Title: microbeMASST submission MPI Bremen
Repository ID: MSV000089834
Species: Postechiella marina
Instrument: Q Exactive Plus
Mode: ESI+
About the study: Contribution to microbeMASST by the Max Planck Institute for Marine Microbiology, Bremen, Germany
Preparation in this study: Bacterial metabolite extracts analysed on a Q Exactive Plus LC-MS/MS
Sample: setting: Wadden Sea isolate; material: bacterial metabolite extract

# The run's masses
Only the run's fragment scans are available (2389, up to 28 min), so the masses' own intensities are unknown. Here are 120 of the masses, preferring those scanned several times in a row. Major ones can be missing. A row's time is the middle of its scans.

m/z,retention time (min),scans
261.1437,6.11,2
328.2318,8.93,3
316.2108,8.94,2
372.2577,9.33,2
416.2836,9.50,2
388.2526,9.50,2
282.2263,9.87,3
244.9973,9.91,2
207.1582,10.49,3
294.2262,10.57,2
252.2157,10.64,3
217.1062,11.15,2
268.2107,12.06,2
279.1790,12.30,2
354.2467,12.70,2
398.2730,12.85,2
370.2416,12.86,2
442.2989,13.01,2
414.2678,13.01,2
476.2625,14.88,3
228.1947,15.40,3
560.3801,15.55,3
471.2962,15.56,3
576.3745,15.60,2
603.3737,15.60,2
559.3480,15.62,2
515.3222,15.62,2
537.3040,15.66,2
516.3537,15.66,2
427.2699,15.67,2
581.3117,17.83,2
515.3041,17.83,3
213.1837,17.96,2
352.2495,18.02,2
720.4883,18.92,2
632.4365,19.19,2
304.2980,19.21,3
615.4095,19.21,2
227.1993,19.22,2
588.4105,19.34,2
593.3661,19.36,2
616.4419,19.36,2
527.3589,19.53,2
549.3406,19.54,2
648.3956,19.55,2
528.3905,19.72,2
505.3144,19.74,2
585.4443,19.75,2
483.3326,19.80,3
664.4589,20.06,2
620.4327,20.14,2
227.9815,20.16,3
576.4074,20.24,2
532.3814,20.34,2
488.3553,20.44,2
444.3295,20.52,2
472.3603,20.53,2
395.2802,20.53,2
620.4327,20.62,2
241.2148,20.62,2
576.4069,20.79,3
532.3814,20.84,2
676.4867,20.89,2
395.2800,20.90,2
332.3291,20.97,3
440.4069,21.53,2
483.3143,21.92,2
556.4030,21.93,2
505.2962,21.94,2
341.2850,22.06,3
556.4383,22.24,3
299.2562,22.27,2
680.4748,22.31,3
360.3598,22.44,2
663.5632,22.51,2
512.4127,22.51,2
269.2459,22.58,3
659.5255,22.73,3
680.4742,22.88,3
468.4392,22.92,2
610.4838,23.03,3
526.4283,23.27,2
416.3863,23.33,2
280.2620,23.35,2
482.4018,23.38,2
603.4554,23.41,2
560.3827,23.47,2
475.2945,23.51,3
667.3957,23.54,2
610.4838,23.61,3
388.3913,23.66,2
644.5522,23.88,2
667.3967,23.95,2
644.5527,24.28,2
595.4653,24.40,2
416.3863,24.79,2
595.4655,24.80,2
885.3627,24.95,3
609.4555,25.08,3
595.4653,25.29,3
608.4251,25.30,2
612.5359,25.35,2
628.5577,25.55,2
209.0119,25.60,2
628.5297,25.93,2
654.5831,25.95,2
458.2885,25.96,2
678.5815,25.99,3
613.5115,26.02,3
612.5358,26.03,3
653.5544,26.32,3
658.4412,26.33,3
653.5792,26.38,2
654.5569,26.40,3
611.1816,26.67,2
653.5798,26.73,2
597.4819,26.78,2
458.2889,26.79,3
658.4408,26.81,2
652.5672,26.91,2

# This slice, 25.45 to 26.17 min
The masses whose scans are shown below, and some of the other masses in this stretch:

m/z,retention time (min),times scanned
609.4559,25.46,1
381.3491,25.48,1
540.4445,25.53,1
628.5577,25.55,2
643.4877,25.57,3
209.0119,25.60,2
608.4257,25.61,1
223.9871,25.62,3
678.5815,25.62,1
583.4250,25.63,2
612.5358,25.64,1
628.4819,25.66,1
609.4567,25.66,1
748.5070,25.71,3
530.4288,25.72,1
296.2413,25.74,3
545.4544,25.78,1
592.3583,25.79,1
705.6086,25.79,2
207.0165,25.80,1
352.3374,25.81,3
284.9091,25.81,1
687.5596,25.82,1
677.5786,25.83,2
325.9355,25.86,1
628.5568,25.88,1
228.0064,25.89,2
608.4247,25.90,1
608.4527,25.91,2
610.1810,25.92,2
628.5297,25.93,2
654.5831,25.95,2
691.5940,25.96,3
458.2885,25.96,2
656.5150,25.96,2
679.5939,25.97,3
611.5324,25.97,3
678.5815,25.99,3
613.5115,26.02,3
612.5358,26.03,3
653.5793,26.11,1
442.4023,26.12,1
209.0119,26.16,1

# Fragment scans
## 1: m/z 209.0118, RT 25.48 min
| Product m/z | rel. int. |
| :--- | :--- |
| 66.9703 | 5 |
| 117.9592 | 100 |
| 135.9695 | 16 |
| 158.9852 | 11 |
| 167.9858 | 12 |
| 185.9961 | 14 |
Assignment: Likely inorganic or metal-containing ion. Estimated probability 0.80.

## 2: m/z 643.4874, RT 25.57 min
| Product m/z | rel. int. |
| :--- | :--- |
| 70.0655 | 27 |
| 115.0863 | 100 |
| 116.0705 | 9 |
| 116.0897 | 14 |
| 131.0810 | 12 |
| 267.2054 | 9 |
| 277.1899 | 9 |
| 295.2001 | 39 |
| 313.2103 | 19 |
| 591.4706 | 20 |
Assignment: Best ion formula, uncertain: C35H67N2O8+. Another ion of the same compound would help confirm this. Estimated probability 0.52.
Peak assignments: 70.0655 = C4H8N+; 115.0863 = C5H11N2O+; 116.0705 = C5H10NO2+; 131.0810 = C5H11N2O2+; 267.2054 = C15H27N2O2+; 277.1899 = C16H25N2O2+; 295.2001 = C16H27N2O3+; 313.2103 = C16H29N2O4+

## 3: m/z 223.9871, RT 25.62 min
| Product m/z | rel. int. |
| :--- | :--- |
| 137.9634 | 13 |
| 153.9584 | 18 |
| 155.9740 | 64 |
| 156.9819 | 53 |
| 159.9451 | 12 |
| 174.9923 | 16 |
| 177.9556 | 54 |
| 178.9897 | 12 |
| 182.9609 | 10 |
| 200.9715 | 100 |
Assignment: Likely inorganic or metal-containing ion. Estimated probability 0.80.

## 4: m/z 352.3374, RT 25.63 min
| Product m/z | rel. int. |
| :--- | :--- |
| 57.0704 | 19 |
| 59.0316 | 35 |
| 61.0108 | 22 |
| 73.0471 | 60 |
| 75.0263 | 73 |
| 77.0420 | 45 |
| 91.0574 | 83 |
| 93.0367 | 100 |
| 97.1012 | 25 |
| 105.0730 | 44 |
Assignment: Low-mass fragments fit 97.1012 C7H13+, 57.0704 C4H9+. No confident formula. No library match.

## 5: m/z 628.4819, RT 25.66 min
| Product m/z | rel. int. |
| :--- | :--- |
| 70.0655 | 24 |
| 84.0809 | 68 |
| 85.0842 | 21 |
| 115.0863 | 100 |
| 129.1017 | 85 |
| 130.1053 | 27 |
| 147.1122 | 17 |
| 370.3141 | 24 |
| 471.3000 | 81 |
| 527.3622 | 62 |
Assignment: Low-mass fragments fit 147.1122 C6H15N2O2+, 115.0863 C5H11N2O+, 84.0809 C5H10N+, 70.0655 C4H8N+. No confident formula. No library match.

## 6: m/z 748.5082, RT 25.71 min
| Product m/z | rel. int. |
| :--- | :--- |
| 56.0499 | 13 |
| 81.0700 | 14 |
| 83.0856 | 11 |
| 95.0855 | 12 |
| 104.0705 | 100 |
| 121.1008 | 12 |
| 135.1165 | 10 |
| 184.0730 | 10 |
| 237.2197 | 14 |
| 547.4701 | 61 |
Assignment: Low-mass fragments fit 135.1165 C10H15+, 121.1008 C9H13+, 104.0705 C4H10NO2+, 95.0855 C7H11+, 83.0856 C6H11+, 81.0700 C6H9+, 56.0499 C3H6N+. Ranked ion formulas (unconfirmed): C39H75NO10P+, score 0.32. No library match.

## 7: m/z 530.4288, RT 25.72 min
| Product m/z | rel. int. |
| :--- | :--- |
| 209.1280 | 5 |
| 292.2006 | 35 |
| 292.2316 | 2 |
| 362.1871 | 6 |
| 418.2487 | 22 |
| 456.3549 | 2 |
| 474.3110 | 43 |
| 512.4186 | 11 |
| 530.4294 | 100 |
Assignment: Best ion formula, uncertain: C32H56N3O3+. This scan alone may not settle the call.

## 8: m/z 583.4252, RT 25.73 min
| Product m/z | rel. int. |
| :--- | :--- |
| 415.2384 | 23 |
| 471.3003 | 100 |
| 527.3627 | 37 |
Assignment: C37H60O3P+; most likely C37H59O3P as [M+H]+. No structure assigned. Estimated probability 0.83.
Chance of each structure for C37H59O3P [M+H]+: 19% CCCCC(CC)COP1Oc2c(cc(C(C)(C)C)cc2C(C)(C)C)Cc2cc(C(C)(C)C)cc(C(C)(C)C)c2O1; 11% CCCCCCCCOP1Oc2c(cc(C(C)(C)C)cc2C(C)(C)C)Cc2cc(C(C)(C)C)cc(C(C)(C)C)c2O1; 3% CCCCCCCCOc1c(C(C)(C)C)cc(C(C)(C)C)c2c1Cc1cc(C(C)(C)C)cc(C(C)(C)C)c1OPO2; 67% other
Peak assignments: 415.2384 = C25H36O3P+; 471.3003 = C29H44O3P+; 527.3627 = C33H52O3P+ (loss of C4H8)

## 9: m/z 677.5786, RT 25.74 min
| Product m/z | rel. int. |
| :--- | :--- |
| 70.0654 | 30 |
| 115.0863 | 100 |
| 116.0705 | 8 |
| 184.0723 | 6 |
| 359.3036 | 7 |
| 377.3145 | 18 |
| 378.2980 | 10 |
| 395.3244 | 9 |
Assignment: C41H77N2O5+; most likely C41H76N2O5 as [M+H]+. No structure assigned. Estimated probability 0.90.
Chance of each structure for C41H76N2O5 [M+H]+: 6% CCCCCCCCC=CCCCCCCCC(=O)OC(C=CCCCCCCCC)CCCCCCC(=O)NC(CCCN)C(=O)O; 5% CCCCCCCCC=CCCCCCCCC(=O)OC(CCCCCC=CCCCCCCCC)CC(=O)NC(CCCN)C(=O)O (in silico); 89% other
Peak assignments: 70.0654 = C4H8N+; 115.0863 = C5H11N2O+; 116.0705 = C5H10NO2+; 359.3036 = C23H39N2O+; 377.3145 = C23H41N2O2+; 378.2980 = C23H40NO3+; 395.3244 = C23H43N2O3+

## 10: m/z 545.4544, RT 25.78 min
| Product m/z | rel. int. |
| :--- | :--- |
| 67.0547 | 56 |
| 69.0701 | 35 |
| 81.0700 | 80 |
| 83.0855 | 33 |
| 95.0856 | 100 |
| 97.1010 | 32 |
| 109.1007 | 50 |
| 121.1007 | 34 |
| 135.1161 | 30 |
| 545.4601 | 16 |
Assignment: Best ion formula, uncertain: C35H61O4+. Estimated probability 0.70.
Peak assignments: 67.0547 = C5H7+; 69.0701 = C5H9+; 81.0700 = C6H9+; 83.0855 = C6H11+; 95.0856 = C7H11+; 97.1010 = C7H13+; 109.1007 = C8H13+; 121.1007 = C9H13+; 135.1161 = C10H15+; 545.4601 = precursor

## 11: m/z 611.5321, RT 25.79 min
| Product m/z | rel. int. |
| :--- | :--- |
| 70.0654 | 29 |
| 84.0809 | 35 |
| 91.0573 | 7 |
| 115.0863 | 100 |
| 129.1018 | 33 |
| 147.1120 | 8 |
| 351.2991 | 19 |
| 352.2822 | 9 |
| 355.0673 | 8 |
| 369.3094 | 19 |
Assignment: [M+H]+ of C36H70N2O5; a weak lead is 5-amino-2-(9-undecanoyloxyicosanoylamino)pentanoic acid, CCCCCCCCCCCC(CCCCCCCC(=O)NC(CCCN)C(=O)O)OC(=O)CCCCCCCCCC or something close to it. Estimated probability 0.52.
Peak assignments: 70.0654 = C4H8N+; 84.0809 = C5H10N+; 115.0863 = C5H11N2O+; 129.1018 = C6H13N2O+; 147.1120 = C6H15N2O2+; 351.2991 = C21H39N2O2+; 352.2822 = C21H38NO3+; 369.3094 = C21H41N2O3+

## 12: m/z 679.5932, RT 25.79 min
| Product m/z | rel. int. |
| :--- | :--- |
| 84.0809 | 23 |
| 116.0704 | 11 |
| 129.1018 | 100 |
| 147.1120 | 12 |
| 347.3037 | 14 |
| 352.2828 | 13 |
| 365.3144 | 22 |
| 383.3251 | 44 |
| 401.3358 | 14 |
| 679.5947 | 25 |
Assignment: C41H79N2O5+; most likely C41H78N2O5 as [M+H]+. No structure assigned. Estimated probability 0.74. Class: Carboxylic acids and derivatives.
Chance of each structure for C41H78N2O5 [M+H]+: 12% CCCCCCCCCC=CCCCCCCCC(=O)OC(CCCCCCCC)CCCCCCCC(=O)NC(CCCN)C(=O)O; 7% CCCCCCCCC=CCCCCCCCC(=O)OC(CCCCCCCCCCCCCCC)CC(=O)NC(CCCN)C(=O)O (in silico); 81% other
Peak assignments: 84.0809 = C5H10N+; 116.0704 = C5H10NO2+; 129.1018 = C6H13N2O+; 147.1120 = C6H15N2O2+; 347.3037 = C22H39N2O+; 352.2828 = C21H38NO3+; 365.3144 = C22H41N2O2+; 383.3251 = C22H43N2O3+; 401.3358 = C22H45N2O4+; 679.5947 = precursor

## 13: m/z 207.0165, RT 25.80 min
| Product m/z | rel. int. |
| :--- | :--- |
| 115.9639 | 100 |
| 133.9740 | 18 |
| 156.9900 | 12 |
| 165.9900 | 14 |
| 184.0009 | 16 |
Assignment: Likely inorganic or metal-containing ion. Estimated probability 0.80.

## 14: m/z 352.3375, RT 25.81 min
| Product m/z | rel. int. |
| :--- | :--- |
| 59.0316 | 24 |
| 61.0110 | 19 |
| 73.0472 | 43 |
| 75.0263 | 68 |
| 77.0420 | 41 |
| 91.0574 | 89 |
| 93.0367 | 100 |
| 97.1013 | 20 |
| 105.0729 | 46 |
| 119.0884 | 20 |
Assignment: Low-mass fragments fit 97.1013 C7H13+. No confident formula. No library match.

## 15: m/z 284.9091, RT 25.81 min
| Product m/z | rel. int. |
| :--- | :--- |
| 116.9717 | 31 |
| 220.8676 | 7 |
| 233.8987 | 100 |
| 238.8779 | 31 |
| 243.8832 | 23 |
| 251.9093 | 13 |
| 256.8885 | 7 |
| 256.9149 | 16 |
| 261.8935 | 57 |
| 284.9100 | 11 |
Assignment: Likely inorganic or metal-containing ion. Estimated probability 0.80.

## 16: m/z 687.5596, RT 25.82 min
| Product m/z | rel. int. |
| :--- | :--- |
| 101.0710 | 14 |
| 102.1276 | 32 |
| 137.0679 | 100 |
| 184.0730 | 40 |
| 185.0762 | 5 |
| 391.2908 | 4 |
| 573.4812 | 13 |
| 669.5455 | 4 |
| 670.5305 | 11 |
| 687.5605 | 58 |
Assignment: Low-mass fragments fit 102.1276 C6H16N+, 101.0710 C4H9N2O+. No confident formula. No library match.

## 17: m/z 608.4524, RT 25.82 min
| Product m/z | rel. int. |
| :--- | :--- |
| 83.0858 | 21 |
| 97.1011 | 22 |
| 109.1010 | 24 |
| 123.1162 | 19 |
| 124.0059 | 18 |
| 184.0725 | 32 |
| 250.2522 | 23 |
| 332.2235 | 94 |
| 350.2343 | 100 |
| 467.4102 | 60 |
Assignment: Ranked ion formulas (unconfirmed): C32H66NO7S+, score 0.79. If right, neutral C32H65NO7S, [M+H]+. Assuming C32H66NO7S+: assigned product ions: 467.4102 C29H55O4+, 350.2343 C17H36NO4S+, 332.2235 C17H34NO3S+, 250.2522 C17H32N+, 124.0059 C2H6NO3S+, 123.1162 C9H15+, 109.1010 C8H13+, 97.1011 C7H13+, 83.0858 C6H11+. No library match.

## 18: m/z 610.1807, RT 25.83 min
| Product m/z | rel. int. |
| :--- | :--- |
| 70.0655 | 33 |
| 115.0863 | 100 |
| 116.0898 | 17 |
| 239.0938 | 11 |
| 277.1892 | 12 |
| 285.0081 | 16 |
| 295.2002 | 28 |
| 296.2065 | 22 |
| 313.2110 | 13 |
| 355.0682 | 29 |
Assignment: Likely siloxane background ion. This scan alone may not settle the call. Estimated probability 0.92.

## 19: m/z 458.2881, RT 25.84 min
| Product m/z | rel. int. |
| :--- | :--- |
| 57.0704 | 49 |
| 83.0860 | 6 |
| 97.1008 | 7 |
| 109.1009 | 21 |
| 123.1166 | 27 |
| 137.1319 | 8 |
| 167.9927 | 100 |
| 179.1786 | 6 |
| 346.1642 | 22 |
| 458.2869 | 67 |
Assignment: Ranked ion formulas (unconfirmed): C27H40NO5+, score 0.68. Assuming C27H40NO5+: fragment formulas: 346.1642 C19H24NO5+, 179.1786 C13H23+, 137.1319 C10H17+, 123.1166 C9H15+, 109.1009 C8H13+, 97.1008 C7H13+, 83.0860 C6H11+, 57.0704 C4H9+. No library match.

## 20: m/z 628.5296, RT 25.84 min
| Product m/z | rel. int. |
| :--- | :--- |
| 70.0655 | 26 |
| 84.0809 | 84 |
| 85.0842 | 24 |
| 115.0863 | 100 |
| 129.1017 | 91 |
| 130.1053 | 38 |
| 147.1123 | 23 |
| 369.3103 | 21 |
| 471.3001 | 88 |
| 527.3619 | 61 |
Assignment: Low-mass fragments fit 147.1123 C6H15N2O2+, 115.0863 C5H11N2O+, 84.0809 C5H10N+, 70.0655 C4H8N+. No confident formula. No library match.

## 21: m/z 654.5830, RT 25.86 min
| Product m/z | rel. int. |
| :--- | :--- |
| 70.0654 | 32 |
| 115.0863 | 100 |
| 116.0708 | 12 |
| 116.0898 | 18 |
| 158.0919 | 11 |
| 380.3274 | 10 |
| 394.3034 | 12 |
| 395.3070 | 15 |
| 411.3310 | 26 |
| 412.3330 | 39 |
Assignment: Low-mass fragments fit 116.0708 C5H10NO2+, 115.0863 C5H11N2O+, 70.0654 C4H8N+. No confident formula. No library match.

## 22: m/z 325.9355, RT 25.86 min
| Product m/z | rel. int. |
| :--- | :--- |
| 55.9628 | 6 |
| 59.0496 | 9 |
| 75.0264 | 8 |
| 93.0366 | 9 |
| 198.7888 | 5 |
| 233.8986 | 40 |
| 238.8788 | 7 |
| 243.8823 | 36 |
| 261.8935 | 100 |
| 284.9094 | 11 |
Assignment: Likely inorganic or metal-containing ion. Estimated probability 0.80.

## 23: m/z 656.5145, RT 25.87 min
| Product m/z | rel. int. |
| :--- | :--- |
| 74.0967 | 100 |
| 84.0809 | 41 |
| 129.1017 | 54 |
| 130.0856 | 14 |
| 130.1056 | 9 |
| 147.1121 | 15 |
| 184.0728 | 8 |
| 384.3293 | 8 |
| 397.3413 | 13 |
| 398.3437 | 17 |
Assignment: Best ion formula, uncertain: C36H70N3O7+. Another ion of the same compound would help confirm this. Estimated probability 0.51.
Peak assignments: 74.0967 = C4H12N+; 84.0809 = C5H10N+; 129.1017 = C6H13N2O+; 130.0856 = C6H12NO2+; 147.1121 = C6H15N2O2+; 397.3413 = C23H45N2O3+

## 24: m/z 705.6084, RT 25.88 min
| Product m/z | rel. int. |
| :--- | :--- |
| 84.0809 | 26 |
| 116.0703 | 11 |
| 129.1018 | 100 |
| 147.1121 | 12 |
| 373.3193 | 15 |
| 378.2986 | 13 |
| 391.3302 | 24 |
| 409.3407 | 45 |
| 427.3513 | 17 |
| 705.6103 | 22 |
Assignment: C43H81N2O5+; most likely C43H80N2O5 as [M+H]+. No structure assigned. Estimated probability 0.77.
Peak assignments: 84.0809 = C5H10N+; 116.0703 = C5H10NO2+; 129.1018 = C6H13N2O+; 147.1121 = C6H15N2O2+; 373.3193 = C24H41N2O+; 378.2986 = C23H40NO3+; 391.3302 = C24H43N2O2+; 409.3407 = C24H45N2O3+; 427.3513 = C24H47N2O4+; 705.6103 = precursor

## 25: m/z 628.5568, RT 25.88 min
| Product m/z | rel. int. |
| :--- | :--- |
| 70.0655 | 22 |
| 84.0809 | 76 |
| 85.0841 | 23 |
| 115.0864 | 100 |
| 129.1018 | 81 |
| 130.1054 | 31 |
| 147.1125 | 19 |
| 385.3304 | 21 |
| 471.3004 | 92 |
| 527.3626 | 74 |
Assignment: Best ion formula, uncertain: C36H74N3O5+. Another ion of the same compound would help confirm this. Estimated probability 0.79.
Peak assignments: 70.0655 = C4H8N+; 84.0809 = C5H10N+; 115.0864 = C5H11N2O+; 129.1018 = C6H13N2O+; 147.1125 = C6H15N2O2+; 385.3304 = C23H45O4+

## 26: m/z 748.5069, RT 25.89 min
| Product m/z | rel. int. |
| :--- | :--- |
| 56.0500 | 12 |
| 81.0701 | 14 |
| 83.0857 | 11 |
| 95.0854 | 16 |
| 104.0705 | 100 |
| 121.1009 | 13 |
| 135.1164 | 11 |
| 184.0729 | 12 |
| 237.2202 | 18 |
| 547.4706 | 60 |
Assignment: Low-mass fragments fit 135.1164 C10H15+, 121.1009 C9H13+, 104.0705 C4H10NO2+, 95.0854 C7H11+, 83.0857 C6H11+, 81.0701 C6H9+, 56.0500 C3H6N+. Ranked ion formulas (unconfirmed): C39H75NO10P+, score 0.24. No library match.

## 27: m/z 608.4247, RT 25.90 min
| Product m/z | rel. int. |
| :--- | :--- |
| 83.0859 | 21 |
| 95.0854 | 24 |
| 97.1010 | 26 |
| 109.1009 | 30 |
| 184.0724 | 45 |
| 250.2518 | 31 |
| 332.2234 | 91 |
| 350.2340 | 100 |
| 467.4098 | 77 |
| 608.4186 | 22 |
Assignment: Best ion formula, uncertain: C31H63NO8P+. Estimated probability 0.83. Class: Glycerophospholipids.
Peak assignments: 83.0859 = C6H11+; 95.0854 = C7H11+; 97.1010 = C7H13+; 109.1009 = C8H13+; 184.0724 = C5H15NO4P+; 250.2518 = C17H32N+; 467.4098 = C29H55O4+

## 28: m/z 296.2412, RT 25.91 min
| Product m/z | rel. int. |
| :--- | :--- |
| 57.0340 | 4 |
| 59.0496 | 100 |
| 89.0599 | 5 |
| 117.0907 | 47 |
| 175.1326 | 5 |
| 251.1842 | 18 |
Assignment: C14H34NO5+; most likely C14H30O5 as [M+NH4]+. No structure assigned. Estimated probability 0.71.
Chance of each structure for C14H30O5 [M+NH4]+: 27% CCOCC(C)OCC(C)OCC(C)OCC(C)O; 8% 2-[2-[2-(2-ethoxypropoxy)propoxy]propoxy]propan-1-ol, CCOC(C)COC(C)COC(C)COC(C)CO; 3% CCOCCCOCCCOCCCOCCCO (in silico); 62% other
Peak assignments: 57.0340 = C3H5O+; 59.0496 = C3H7O+; 89.0599 = C4H9O2+; 117.0907 = C6H13O2+; 251.1842 = C12H27O5+ (loss of C2H7N)

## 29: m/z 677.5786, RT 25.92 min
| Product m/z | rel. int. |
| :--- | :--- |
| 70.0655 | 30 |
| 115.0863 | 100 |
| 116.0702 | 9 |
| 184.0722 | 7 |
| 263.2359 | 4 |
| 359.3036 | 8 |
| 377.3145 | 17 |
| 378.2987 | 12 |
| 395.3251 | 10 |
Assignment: C41H77N2O5+; most likely C41H76N2O5 as [M+H]+. No structure assigned. Estimated probability 0.90. Class: Carboxylic acids and derivatives.
Chance of each structure for C41H76N2O5 [M+H]+: 6% CCCCCCCCC=CCCCCCCCC(=O)OC(C=CCCCCCCCC)CCCCCCC(=O)NC(CCCN)C(=O)O; 5% CCCCCCCCC=CCCCCCCCC(=O)OC(CCCCCC=CCCCCCCCC)CC(=O)NC(CCCN)C(=O)O (in silico); 89% other
Peak assignments: 70.0655 = C4H8N+; 115.0863 = C5H11N2O+; 116.0702 = C5H10NO2+; 263.2359 = C18H31O+; 359.3036 = C23H39N2O+; 377.3145 = C23H41N2O2+; 378.2987 = C23H40NO3+; 395.3251 = C23H43N2O3+

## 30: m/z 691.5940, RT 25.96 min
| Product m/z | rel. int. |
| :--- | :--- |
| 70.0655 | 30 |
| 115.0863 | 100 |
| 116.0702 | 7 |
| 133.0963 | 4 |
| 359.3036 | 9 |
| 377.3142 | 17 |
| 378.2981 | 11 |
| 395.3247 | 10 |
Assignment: [M+H]+ of C42H78N2O5; a weak lead is CCCCCC=CCC=CCCCCCCCCCC(=O)OC(CCCCCCCC)CCCCCCCC(=O)NC(CCCN)C(=O)O or something close to it. Estimated probability 0.53.
Peak assignments: 70.0655 = C4H8N+; 115.0863 = C5H11N2O+; 116.0702 = C5H10NO2+; 133.0963 = C5H13N2O2+; 359.3036 = C23H39N2O+; 377.3142 = C23H41N2O2+; 378.2981 = C23H40NO3+; 395.3247 = C23H43N2O3+

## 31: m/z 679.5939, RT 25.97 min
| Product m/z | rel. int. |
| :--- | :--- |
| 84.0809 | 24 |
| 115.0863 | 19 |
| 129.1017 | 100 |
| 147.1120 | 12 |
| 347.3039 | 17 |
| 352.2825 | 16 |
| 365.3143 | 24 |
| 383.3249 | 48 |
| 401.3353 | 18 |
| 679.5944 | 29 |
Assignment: C41H79N2O5+; most likely C41H78N2O5 as [M+H]+. No structure assigned. Estimated probability 0.74. Class: Carboxylic acids and derivatives.
Chance of each structure for C41H78N2O5 [M+H]+: 12% CCCCCCCCCC=CCCCCCCCC(=O)OC(CCCCCCCC)CCCCCCCC(=O)NC(CCCN)C(=O)O; 7% CCCCCCCCC=CCCCCCCCC(=O)OC(CCCCCCCCCCCCCCC)CC(=O)NC(CCCN)C(=O)O (in silico); 81% other
Peak assignments: 84.0809 = C5H10N+; 115.0863 = C5H11N2O+; 129.1017 = C6H13N2O+; 147.1120 = C6H15N2O2+; 347.3039 = C22H39N2O+; 352.2825 = C21H38NO3+; 365.3143 = C22H41N2O2+; 383.3249 = C22H43N2O3+; 401.3353 = C22H45N2O4+; 679.5944 = precursor

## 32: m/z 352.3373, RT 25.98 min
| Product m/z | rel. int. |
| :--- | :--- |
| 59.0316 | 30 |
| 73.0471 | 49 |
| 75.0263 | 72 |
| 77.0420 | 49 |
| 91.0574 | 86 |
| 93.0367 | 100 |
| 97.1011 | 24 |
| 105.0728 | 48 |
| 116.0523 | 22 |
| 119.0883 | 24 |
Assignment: Low-mass fragments fit 97.1011 C7H13+. No confident formula. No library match.

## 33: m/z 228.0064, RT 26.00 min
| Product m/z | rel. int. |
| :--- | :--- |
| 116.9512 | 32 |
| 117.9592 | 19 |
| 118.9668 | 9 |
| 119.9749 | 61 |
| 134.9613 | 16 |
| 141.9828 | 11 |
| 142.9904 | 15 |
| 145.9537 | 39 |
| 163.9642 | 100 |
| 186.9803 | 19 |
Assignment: Likely inorganic or metal-containing ion. Estimated probability 0.80.

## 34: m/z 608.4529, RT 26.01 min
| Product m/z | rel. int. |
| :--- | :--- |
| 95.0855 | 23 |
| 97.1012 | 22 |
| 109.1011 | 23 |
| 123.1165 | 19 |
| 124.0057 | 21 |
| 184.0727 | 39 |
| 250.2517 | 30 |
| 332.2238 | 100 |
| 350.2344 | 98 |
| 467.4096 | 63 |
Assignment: Ranked ion formulas (unconfirmed): C32H66NO7S+, score 0.80. If right, neutral C32H65NO7S, [M+H]+. Assuming C32H66NO7S+: assigned ions: 467.4096 C29H55O4+, 350.2344 C17H36NO4S+, 332.2238 C17H34NO3S+, 250.2517 C17H32N+, 124.0057 C2H6NO3S+, 123.1165 C9H15+, 109.1011 C8H13+, 97.1012 C7H13+, 95.0855 C7H11+. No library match.

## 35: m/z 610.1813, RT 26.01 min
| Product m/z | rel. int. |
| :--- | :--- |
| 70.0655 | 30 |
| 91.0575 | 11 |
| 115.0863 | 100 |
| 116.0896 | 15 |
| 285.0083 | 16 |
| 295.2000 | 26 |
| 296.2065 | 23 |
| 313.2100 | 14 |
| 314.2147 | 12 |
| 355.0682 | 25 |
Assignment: Likely siloxane background ion. This scan alone may not settle the call. Estimated probability 0.93.

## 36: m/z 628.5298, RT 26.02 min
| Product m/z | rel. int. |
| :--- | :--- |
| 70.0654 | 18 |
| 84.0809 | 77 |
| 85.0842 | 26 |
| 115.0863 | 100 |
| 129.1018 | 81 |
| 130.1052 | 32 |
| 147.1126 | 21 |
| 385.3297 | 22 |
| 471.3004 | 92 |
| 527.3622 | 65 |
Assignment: Best ion formula, uncertain: C36H71N2O6+. The selected precursor is its M+1 isotope peak. Estimated probability 0.50.

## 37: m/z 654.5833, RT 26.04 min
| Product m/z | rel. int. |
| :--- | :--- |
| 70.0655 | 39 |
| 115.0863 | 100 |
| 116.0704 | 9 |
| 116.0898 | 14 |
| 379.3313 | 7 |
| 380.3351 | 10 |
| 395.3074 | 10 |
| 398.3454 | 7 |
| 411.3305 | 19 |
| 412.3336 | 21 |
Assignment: [M+H]+ of C39H76N2O5; a weak lead is CCCCCCCCCCCCCCCCC(=O)OC(CCCCCCCCCCCCCC)CC(=O)NC(CCCN)C(=O)O or something close to it. Estimated probability 0.50. Class: Carboxylic acids and derivatives. The selected precursor is its M+1 isotope peak.

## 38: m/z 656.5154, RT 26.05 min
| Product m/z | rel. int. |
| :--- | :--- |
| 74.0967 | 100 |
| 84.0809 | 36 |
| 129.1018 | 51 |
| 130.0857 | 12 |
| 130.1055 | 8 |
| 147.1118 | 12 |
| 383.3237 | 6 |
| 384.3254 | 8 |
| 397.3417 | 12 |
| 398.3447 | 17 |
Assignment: Best ion formula, uncertain: C36H70N3O7+. Another ion of the same compound would help confirm this. Estimated probability 0.75.
Peak assignments: 74.0967 = C4H12N+; 84.0809 = C5H10N+; 129.1018 = C6H13N2O+; 130.0857 = C6H12NO2+; 147.1118 = C6H15N2O2+; 383.3237 = C22H43N2O3+; 397.3417 = C23H45N2O3+

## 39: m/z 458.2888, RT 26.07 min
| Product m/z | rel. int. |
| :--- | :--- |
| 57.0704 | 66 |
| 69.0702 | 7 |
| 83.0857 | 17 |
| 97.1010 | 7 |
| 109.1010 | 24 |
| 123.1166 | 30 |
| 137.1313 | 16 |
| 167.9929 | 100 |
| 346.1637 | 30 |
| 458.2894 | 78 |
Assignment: Ranked ion formulas (unconfirmed): C27H40NO5+, score 0.63. Assuming C27H40NO5+: fragments: 346.1637 C19H24NO5+, 137.1313 C10H17+, 123.1166 C9H15+, 109.1010 C8H13+, 97.1010 C7H13+, 83.0857 C6H11+, 69.0702 C5H9+, 57.0704 C4H9+. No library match.

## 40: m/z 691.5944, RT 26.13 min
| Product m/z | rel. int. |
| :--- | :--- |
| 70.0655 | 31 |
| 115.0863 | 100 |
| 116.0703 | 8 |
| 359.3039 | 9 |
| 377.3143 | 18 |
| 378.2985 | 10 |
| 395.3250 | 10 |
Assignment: [M+H]+ of C42H78N2O5; a weak lead is CCCCCC=CCC=CCCCCCCCCCC(=O)OC(CCCCCCCC)CCCCCCCC(=O)NC(CCCN)C(=O)O or something close to it. Estimated probability 0.53.
Peak assignments: 70.0655 = C4H8N+; 115.0863 = C5H11N2O+; 116.0703 = C5H10NO2+; 359.3039 = C23H39N2O+; 377.3143 = C23H41N2O2+; 378.2985 = C23H40NO3+; 395.3250 = C23H43N2O3+

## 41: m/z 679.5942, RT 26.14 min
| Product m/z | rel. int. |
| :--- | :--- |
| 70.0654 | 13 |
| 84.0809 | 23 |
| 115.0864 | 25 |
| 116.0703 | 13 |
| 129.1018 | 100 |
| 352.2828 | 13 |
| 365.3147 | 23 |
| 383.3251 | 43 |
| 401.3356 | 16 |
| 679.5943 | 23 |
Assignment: C41H79N2O5+; most likely C41H78N2O5 as [M+H]+. No structure assigned. Estimated probability 0.74. Class: Carboxylic acids and derivatives.
Chance of each structure for C41H78N2O5 [M+H]+: 12% CCCCCCCCCC=CCCCCCCCC(=O)OC(CCCCCCCC)CCCCCCCC(=O)NC(CCCN)C(=O)O; 7% CCCCCCCCC=CCCCCCCCC(=O)OC(CCCCCCCCCCCCCCC)CC(=O)NC(CCCN)C(=O)O (in silico); 81% other
Peak assignments: 70.0654 = C4H8N+; 84.0809 = C5H10N+; 115.0864 = C5H11N2O+; 116.0703 = C5H10NO2+; 129.1018 = C6H13N2O+; 352.2828 = C21H38NO3+; 365.3147 = C22H41N2O2+; 383.3251 = C22H43N2O3+; 401.3356 = C22H45N2O4+; 679.5943 = precursor

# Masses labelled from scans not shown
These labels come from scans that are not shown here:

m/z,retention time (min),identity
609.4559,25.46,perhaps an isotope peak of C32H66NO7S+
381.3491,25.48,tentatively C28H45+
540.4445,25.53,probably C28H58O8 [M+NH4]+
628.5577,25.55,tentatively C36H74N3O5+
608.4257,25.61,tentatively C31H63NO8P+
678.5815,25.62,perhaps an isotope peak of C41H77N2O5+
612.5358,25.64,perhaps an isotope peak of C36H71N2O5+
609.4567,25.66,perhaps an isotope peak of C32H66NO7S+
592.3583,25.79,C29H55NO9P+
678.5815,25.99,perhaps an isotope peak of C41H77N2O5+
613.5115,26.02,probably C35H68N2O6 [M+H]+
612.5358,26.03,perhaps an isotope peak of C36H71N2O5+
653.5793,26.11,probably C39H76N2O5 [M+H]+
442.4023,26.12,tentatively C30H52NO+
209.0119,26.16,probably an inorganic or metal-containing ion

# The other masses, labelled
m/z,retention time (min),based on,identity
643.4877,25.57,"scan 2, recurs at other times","tentatively C35H67N2O8+ (perhaps background, or a peak's tail)"
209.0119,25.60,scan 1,probably an inorganic or metal-containing ion
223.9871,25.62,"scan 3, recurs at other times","probably an inorganic or metal-containing ion (perhaps background, or a peak's tail)"
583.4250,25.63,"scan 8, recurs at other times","probably C37H59O3P [M+H]+ (perhaps background, or a peak's tail)"
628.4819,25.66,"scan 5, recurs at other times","unlabelled (perhaps background, or a peak's tail)"
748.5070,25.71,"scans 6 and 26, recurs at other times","unlabelled (perhaps background, or a peak's tail)"
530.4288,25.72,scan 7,tentatively C32H56N3O3+
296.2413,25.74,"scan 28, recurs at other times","probably C14H30O5 [M+NH4]+ (perhaps background, or a peak's tail)"
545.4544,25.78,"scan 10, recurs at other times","tentatively C35H61O4+ (perhaps background, or a peak's tail)"
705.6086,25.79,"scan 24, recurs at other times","probably C43H80N2O5 [M+H]+ (perhaps background, or a peak's tail)"
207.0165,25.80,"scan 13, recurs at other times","probably an inorganic or metal-containing ion (perhaps background, or a peak's tail)"
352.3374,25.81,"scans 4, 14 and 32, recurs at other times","unlabelled (perhaps background, or a peak's tail)"
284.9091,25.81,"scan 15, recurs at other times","probably an inorganic or metal-containing ion (perhaps background, or a peak's tail)"
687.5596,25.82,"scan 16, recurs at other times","unlabelled (perhaps background, or a peak's tail)"
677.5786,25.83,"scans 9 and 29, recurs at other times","probably C41H76N2O5 [M+H]+ (perhaps background, or a peak's tail)"
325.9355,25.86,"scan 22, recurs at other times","probably an inorganic or metal-containing ion (perhaps background, or a peak's tail)"
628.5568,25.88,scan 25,tentatively C36H74N3O5+
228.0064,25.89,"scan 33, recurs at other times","probably an inorganic or metal-containing ion (perhaps background, or a peak's tail)"
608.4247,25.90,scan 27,tentatively C31H63NO8P+
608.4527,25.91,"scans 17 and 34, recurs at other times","unlabelled (perhaps background, or a peak's tail)"
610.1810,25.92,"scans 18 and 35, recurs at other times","probably a siloxane background ion (perhaps background, or a peak's tail)"
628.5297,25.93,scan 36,perhaps an isotope peak of C36H71N2O6+
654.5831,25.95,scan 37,perhaps an isotope peak of C39H77N2O5+
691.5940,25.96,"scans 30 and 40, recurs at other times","tentatively CCCCCC=CCC=CCCCCCCCCCC(=O)OC(CCCCCCCC)CCCCCCCC(=O)NC(CCCN)C(=O)O or an isomer, C42H78N2O5 [M+H]+ (perhaps background, or a peak's tail)"
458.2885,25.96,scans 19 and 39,unlabelled
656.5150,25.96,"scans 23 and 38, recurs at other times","tentatively C36H70N3O7+ (perhaps background, or a peak's tail)"
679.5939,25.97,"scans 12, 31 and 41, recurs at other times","probably C41H78N2O5 [M+H]+ (perhaps background, or a peak's tail)"
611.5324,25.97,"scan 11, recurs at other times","tentatively 5-amino-2-(9-undecanoyloxyicosanoylamino)pentanoic acid or an isomer, C36H70N2O5 [M+H]+ (perhaps background, or a peak's tail)"